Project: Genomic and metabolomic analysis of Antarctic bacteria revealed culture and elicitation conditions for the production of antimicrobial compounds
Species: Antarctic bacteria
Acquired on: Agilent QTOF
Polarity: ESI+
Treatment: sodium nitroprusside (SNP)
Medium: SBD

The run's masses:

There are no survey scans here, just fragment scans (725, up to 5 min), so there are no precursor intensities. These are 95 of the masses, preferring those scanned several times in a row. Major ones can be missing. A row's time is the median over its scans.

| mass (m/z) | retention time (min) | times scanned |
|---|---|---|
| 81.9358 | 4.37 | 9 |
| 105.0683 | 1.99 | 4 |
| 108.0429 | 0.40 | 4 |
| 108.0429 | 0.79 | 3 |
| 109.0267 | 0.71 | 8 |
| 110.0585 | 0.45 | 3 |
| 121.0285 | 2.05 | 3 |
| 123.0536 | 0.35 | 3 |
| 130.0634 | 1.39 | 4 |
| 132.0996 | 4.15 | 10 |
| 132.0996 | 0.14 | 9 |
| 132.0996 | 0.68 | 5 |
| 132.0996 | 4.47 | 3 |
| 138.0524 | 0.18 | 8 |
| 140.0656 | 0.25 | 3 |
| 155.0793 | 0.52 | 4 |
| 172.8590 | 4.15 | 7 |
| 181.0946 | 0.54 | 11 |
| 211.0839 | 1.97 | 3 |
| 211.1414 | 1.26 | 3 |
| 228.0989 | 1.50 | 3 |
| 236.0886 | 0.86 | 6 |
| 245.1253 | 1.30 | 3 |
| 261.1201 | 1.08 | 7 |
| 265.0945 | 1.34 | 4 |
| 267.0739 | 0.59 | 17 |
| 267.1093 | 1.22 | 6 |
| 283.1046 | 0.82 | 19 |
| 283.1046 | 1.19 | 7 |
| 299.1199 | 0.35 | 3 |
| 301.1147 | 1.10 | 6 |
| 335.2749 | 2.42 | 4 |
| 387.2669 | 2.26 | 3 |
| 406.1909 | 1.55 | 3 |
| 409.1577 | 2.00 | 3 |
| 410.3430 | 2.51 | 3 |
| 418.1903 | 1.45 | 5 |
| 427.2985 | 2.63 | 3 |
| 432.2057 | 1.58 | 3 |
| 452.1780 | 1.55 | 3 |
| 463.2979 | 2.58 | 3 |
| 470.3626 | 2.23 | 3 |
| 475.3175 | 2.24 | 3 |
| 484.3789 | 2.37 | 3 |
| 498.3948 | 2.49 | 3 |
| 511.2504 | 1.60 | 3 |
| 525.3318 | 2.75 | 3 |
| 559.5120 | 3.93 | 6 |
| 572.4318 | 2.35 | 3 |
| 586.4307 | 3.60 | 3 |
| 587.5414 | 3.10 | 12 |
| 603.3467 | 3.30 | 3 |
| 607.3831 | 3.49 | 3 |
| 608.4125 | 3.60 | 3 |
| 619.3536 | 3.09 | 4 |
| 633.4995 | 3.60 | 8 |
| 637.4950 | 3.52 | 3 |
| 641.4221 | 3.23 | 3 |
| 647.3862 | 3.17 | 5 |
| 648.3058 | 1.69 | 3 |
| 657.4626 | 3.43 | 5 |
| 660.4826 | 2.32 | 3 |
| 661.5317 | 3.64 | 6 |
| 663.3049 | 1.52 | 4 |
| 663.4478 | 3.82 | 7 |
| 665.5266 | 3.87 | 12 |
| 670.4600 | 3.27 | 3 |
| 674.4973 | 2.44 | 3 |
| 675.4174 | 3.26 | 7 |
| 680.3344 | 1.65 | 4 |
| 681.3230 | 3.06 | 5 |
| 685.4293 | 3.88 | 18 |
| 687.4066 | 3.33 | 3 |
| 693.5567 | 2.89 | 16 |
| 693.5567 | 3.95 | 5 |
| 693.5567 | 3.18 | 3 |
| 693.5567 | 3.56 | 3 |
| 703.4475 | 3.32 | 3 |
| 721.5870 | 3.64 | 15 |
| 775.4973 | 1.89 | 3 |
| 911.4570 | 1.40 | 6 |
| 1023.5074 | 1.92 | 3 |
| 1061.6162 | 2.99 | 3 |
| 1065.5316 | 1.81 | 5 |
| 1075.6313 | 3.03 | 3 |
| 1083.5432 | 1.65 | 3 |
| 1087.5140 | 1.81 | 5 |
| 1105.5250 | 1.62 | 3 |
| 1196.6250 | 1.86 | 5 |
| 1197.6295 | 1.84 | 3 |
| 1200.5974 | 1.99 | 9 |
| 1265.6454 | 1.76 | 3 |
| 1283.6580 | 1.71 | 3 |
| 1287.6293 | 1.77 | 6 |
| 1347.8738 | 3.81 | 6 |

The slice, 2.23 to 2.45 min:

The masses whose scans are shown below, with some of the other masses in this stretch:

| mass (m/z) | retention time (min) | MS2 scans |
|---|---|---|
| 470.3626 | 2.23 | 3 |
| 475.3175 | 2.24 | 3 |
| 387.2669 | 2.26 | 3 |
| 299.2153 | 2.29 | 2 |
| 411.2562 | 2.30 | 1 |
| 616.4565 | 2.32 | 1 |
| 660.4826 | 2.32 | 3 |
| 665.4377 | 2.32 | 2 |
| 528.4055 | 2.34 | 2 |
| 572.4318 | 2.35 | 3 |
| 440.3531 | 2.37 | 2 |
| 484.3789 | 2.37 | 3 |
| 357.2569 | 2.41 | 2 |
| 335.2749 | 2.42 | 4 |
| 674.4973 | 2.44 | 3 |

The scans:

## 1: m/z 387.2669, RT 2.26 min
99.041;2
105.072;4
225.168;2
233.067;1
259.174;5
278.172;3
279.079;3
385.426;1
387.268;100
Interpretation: The ion is C19H40NaO6+. This ion alone may not settle the call.

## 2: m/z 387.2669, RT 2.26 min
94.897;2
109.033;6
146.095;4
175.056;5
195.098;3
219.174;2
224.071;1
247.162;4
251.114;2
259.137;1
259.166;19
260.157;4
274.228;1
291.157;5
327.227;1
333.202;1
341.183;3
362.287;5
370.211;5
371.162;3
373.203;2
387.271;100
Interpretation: Best ion formula, uncertain: C19H40NaO6+. This ion alone may not settle the call.

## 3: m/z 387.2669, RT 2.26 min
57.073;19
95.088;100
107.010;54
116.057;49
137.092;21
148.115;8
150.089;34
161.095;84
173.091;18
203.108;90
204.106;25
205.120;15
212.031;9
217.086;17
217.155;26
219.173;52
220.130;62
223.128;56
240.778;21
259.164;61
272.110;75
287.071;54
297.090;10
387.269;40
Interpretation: Best ion formula, uncertain: C19H40NaO6+. This ion alone may not settle the call. Some main peaks are unassigned, so the spectrum may be mixed.

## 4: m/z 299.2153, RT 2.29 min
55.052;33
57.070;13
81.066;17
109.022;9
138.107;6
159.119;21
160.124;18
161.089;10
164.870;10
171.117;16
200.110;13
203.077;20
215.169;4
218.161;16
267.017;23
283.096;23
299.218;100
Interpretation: Small ions: 57.070 C4H9+. Formula: undetermined. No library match.

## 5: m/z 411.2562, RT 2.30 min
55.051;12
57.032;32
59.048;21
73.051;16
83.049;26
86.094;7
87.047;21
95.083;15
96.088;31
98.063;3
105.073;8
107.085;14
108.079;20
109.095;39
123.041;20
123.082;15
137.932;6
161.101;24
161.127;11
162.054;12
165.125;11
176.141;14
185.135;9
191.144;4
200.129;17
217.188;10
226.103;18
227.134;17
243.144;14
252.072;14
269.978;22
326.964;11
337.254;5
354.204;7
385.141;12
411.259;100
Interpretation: Mass differences fit C2H2O3 to 337.254. Small ions: 123.082 C8H11O+, 59.048 C3H7O+, 57.032 C3H5O+. Formula: undetermined. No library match.

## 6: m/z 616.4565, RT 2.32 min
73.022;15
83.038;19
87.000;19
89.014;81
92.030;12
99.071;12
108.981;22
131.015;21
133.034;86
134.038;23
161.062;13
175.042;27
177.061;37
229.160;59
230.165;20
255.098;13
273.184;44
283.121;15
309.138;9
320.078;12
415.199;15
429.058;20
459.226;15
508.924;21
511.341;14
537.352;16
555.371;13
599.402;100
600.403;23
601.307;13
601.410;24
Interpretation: The ion is C30H66NO11+. This scan alone may not settle the call.

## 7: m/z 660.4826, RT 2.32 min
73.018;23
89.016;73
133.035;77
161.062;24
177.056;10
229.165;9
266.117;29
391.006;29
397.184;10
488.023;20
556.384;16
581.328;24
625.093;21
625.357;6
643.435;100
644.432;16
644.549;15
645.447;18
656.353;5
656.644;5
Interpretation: Best ion formula, uncertain: C32H70NO12+. This scan alone may not settle the call.

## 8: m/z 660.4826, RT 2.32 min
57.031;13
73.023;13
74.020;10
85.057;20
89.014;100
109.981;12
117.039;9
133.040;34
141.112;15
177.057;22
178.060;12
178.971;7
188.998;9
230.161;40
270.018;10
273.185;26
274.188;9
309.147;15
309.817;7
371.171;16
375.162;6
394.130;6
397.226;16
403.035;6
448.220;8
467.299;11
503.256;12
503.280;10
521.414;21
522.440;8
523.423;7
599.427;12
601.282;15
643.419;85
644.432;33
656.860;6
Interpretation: Best ion formula, uncertain: C32H70NO12+. This scan alone may not settle the call. Some main peaks are unassigned, so the spectrum may be mixed.

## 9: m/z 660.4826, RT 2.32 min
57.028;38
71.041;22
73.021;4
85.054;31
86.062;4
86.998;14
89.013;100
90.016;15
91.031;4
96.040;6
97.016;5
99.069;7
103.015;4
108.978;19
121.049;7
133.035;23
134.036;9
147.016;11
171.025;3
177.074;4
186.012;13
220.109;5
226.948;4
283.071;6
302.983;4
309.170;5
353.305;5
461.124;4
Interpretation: Best ion formula, uncertain: C32H70NO12+. This scan alone may not settle the call. Some main peaks are unassigned, so the spectrum may be mixed.

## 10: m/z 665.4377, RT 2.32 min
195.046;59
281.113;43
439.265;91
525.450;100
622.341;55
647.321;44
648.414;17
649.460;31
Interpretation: Best ion formula, uncertain: C32H66NaO12+. This ion alone may not settle the call.

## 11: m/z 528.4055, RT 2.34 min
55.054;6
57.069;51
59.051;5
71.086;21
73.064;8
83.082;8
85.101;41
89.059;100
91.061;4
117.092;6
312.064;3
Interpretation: Tentatively CCCCCCCCCCOCCOCCOCCOCCOCCOCCOCCOCCO or a related isomer (C26H54O9, [M+NH4]+). Estimated probability 0.67. Likely class: Organooxygen compounds.
Peak assignments:
- 55.054: C4H7+
- 57.069: C4H9+
- 71.086: C5H11+
- 73.064: C4H9O+
- 85.101: C6H13+
- 89.059: C4H9O2+
- 117.092: C6H13O2+

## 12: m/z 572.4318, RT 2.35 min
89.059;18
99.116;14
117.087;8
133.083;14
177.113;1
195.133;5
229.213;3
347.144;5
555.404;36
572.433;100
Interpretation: Likely formula C28H58O10 ([M+NH4]+, ion C28H62NO10+). This scan alone may not settle the call. Estimated probability 0.75.
Possible structures for C28H58O10 [M+NH4]+ (probability):
- CCCCCCCCCCOCCOCCOCCOCCOCCOCCOCCOCCOCCO 39%
- CC(C)CCCCCCCOCCOCCOCCOCCOCCOCCOCCOCCOCCO 3%
- something else 58%
Peak assignments:
- 89.059: C4H9O2+
- 99.116: C7H15+
- 555.404: C28H59O10+ (loss of NH3)
- 572.433: precursor

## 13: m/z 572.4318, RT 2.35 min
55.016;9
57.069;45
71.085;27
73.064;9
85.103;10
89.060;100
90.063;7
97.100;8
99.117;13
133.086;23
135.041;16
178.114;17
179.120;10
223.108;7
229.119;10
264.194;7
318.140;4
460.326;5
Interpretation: Likely formula C28H58O10 ([M+NH4]+, ion C28H62NO10+). Estimated probability 0.92. Likely class: Organooxygen compounds.
Possible structures for C28H58O10 [M+NH4]+ (probability):
- CCCCCCCCCCOCCOCCOCCOCCOCCOCCOCCOCCOCCO 53%
- CC(C)CCCCCCCOCCOCCOCCOCCOCCOCCOCCOCCOCCO 4%
- something else 43%
Peak assignments:
- 57.069: C4H9+
- 71.085: C5H11+
- 73.064: C4H9O+
- 89.060: C4H9O2+
- 97.100: C7H13+
- 99.117: C7H15+
- 133.086: C6H13O3+
- 229.119: C15H17O2+
- 264.194: C16H26NO2+
- 318.140: C10H24NO10+

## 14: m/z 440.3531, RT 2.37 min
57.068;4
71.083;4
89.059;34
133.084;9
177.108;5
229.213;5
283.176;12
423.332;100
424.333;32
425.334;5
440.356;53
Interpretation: Tentatively CCCCCCCCCCOCCOCCOCCOCCOCCOCCO or a related isomer (C22H46O7, [M+NH4]+). Estimated probability 0.60. Likely class: Organooxygen compounds.
Peak assignments:
- 57.068: C4H9+
- 89.059: C4H9O2+
- 133.084: C6H13O3+
- 283.176: C12H27O7+
- 423.332: C22H47O7+ (loss of NH3)
- 440.356: precursor

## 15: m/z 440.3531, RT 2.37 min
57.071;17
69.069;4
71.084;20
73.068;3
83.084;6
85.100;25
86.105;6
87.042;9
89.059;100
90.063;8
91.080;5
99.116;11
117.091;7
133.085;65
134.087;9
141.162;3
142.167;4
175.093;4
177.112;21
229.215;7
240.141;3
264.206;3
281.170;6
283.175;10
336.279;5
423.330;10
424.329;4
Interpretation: Likely formula C22H46O7 ([M+NH4]+, ion C22H50NO7+). Estimated probability 0.97. Likely class: Organooxygen compounds.
Possible structures for C22H46O7 [M+NH4]+ (probability):
- CCCCCCCCCCOCCOCCOCCOCCOCCOCCO 45%
- CC(C)CCCCCCCOCCOCCOCCOCCOCCOCCO 6%
- something else 49%
Peak assignments:
- 57.071: C4H9+
- 71.084: C5H11+
- 83.084: C6H11+
- 85.100: C6H13+
- 89.059: C4H9O2+
- 99.116: C7H15+
- 117.091: C6H13O2+
- 133.085: C6H13O3+
- 177.112: C8H17O4+
- 229.215: C14H29O2+
- 283.175: C12H27O7+
- 423.330: C22H47O7+ (loss of NH3)

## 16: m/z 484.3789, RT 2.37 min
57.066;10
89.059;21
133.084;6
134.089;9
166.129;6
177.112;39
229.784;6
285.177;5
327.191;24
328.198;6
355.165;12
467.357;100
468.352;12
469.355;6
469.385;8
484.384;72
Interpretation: Best ion formula, uncertain: C24H54NO8+. This scan alone may not settle the call. Estimated probability 0.72.
Possible structures for C24H50O8 [M+NH4]+ (probability):
- CCCCCCCCCCOCCOCCOCCOCCOCCOCCOCCO 24%
- something else 76%
Peak assignments:
- 89.059: C4H9O2+
- 177.112: C8H17O4+
- 328.198: C13H30NO8+
- 467.357: C24H51O8+ (loss of NH3)
- 468.352: C23H50NO8+ (loss of CH4)
- 484.384: precursor

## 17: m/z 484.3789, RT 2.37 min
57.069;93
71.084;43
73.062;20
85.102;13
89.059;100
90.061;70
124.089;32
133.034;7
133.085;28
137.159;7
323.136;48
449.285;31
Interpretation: Tentatively CCCCCCCCCCOCCOCCOCCOCCOCCOCCOCCO or a related isomer (C24H50O8, [M+NH4]+). Estimated probability 0.56. Likely class: Organooxygen compounds.
Peak assignments:
- 57.069: C4H9+
- 71.084: C5H11+
- 85.102: C6H13+
- 89.059: C4H9O2+
- 133.085: C6H13O3+

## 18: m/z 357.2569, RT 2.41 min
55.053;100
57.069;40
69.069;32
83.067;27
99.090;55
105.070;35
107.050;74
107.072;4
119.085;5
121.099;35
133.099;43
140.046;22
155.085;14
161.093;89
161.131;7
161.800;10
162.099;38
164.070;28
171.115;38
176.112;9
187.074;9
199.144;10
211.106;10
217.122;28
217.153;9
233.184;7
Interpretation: Tentatively 2-[2-[2-(2-decoxyethoxy)ethoxy]ethoxy]ethanol, CCCCCCCCCCOCCOCCOCCOCCO or a related isomer (C18H38O5, [M+Na]+). Estimated probability 0.63. Likely class: Organooxygen compounds. This ion alone may not settle the call.
Peak assignments:
- 55.053: C4H7+
- 57.069: C4H9+
- 69.069: C5H9+
- 105.070: C8H9+
- 107.050: C7H7O+
- 119.085: C9H11+

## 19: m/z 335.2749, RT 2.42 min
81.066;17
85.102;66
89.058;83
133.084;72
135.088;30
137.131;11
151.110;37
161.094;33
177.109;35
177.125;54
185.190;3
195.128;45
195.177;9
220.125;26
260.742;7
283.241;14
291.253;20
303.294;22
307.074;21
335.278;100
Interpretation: Appears at about the same time as scan 18, and the two masses fit one molecule, C18H38O5, as [M+Na]+ there and [M+H]+ here. That would make the ion C18H39O5+.

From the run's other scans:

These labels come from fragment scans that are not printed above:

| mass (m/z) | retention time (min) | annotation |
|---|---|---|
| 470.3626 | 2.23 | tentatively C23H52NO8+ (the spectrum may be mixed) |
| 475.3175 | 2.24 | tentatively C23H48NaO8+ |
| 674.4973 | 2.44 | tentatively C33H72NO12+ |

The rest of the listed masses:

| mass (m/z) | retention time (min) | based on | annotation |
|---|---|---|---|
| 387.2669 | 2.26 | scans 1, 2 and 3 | probably C19H40NaO6+ |
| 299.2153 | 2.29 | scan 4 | not assigned |
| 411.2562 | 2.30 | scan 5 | not assigned |
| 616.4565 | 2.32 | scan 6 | probably C30H66NO11+, in a PEG-type series, so probably a contaminant |
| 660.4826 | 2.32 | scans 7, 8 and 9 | tentatively C32H70NO12+, in a PEG-type series, so probably a contaminant |
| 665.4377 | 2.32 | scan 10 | tentatively C32H66NaO12+ |
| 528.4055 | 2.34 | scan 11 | tentatively CCCCCCCCCCOCCOCCOCCOCCOCCOCCOCCOCCO or an isomer, C26H54O9 [M+NH4]+, usually a lab contaminant |
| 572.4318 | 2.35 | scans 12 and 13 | probably C28H58O10 [M+NH4]+, in a PEG-type series, so probably a contaminant |
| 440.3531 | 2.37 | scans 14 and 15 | tentatively CCCCCCCCCCOCCOCCOCCOCCOCCOCCO or an isomer, C22H46O7 [M+NH4]+, usually a lab contaminant |
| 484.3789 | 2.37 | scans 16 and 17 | tentatively CCCCCCCCCCOCCOCCOCCOCCOCCOCCOCCO or an isomer, C24H50O8 [M+NH4]+, usually a lab contaminant |
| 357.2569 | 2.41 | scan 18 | tentatively 2-[2-[2-(2-decoxyethoxy)ethoxy]ethoxy]ethanol or an isomer, C18H38O5 [M+Na]+, usually a lab contaminant |
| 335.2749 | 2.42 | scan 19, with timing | probably [M+H]+ of the molecule that gives 357.2569 (C18H38O5), usually a lab contaminant |

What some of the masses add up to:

- At 2.41 min, 2 masses probably come from one molecule, tentatively 2-[2-[2-(2-decoxyethoxy)ethoxy]ethoxy]ethanol or an isomer (C18H38O5), usually a lab contaminant: 357.2569 [M+Na]+ and 335.2749 [M+H]+.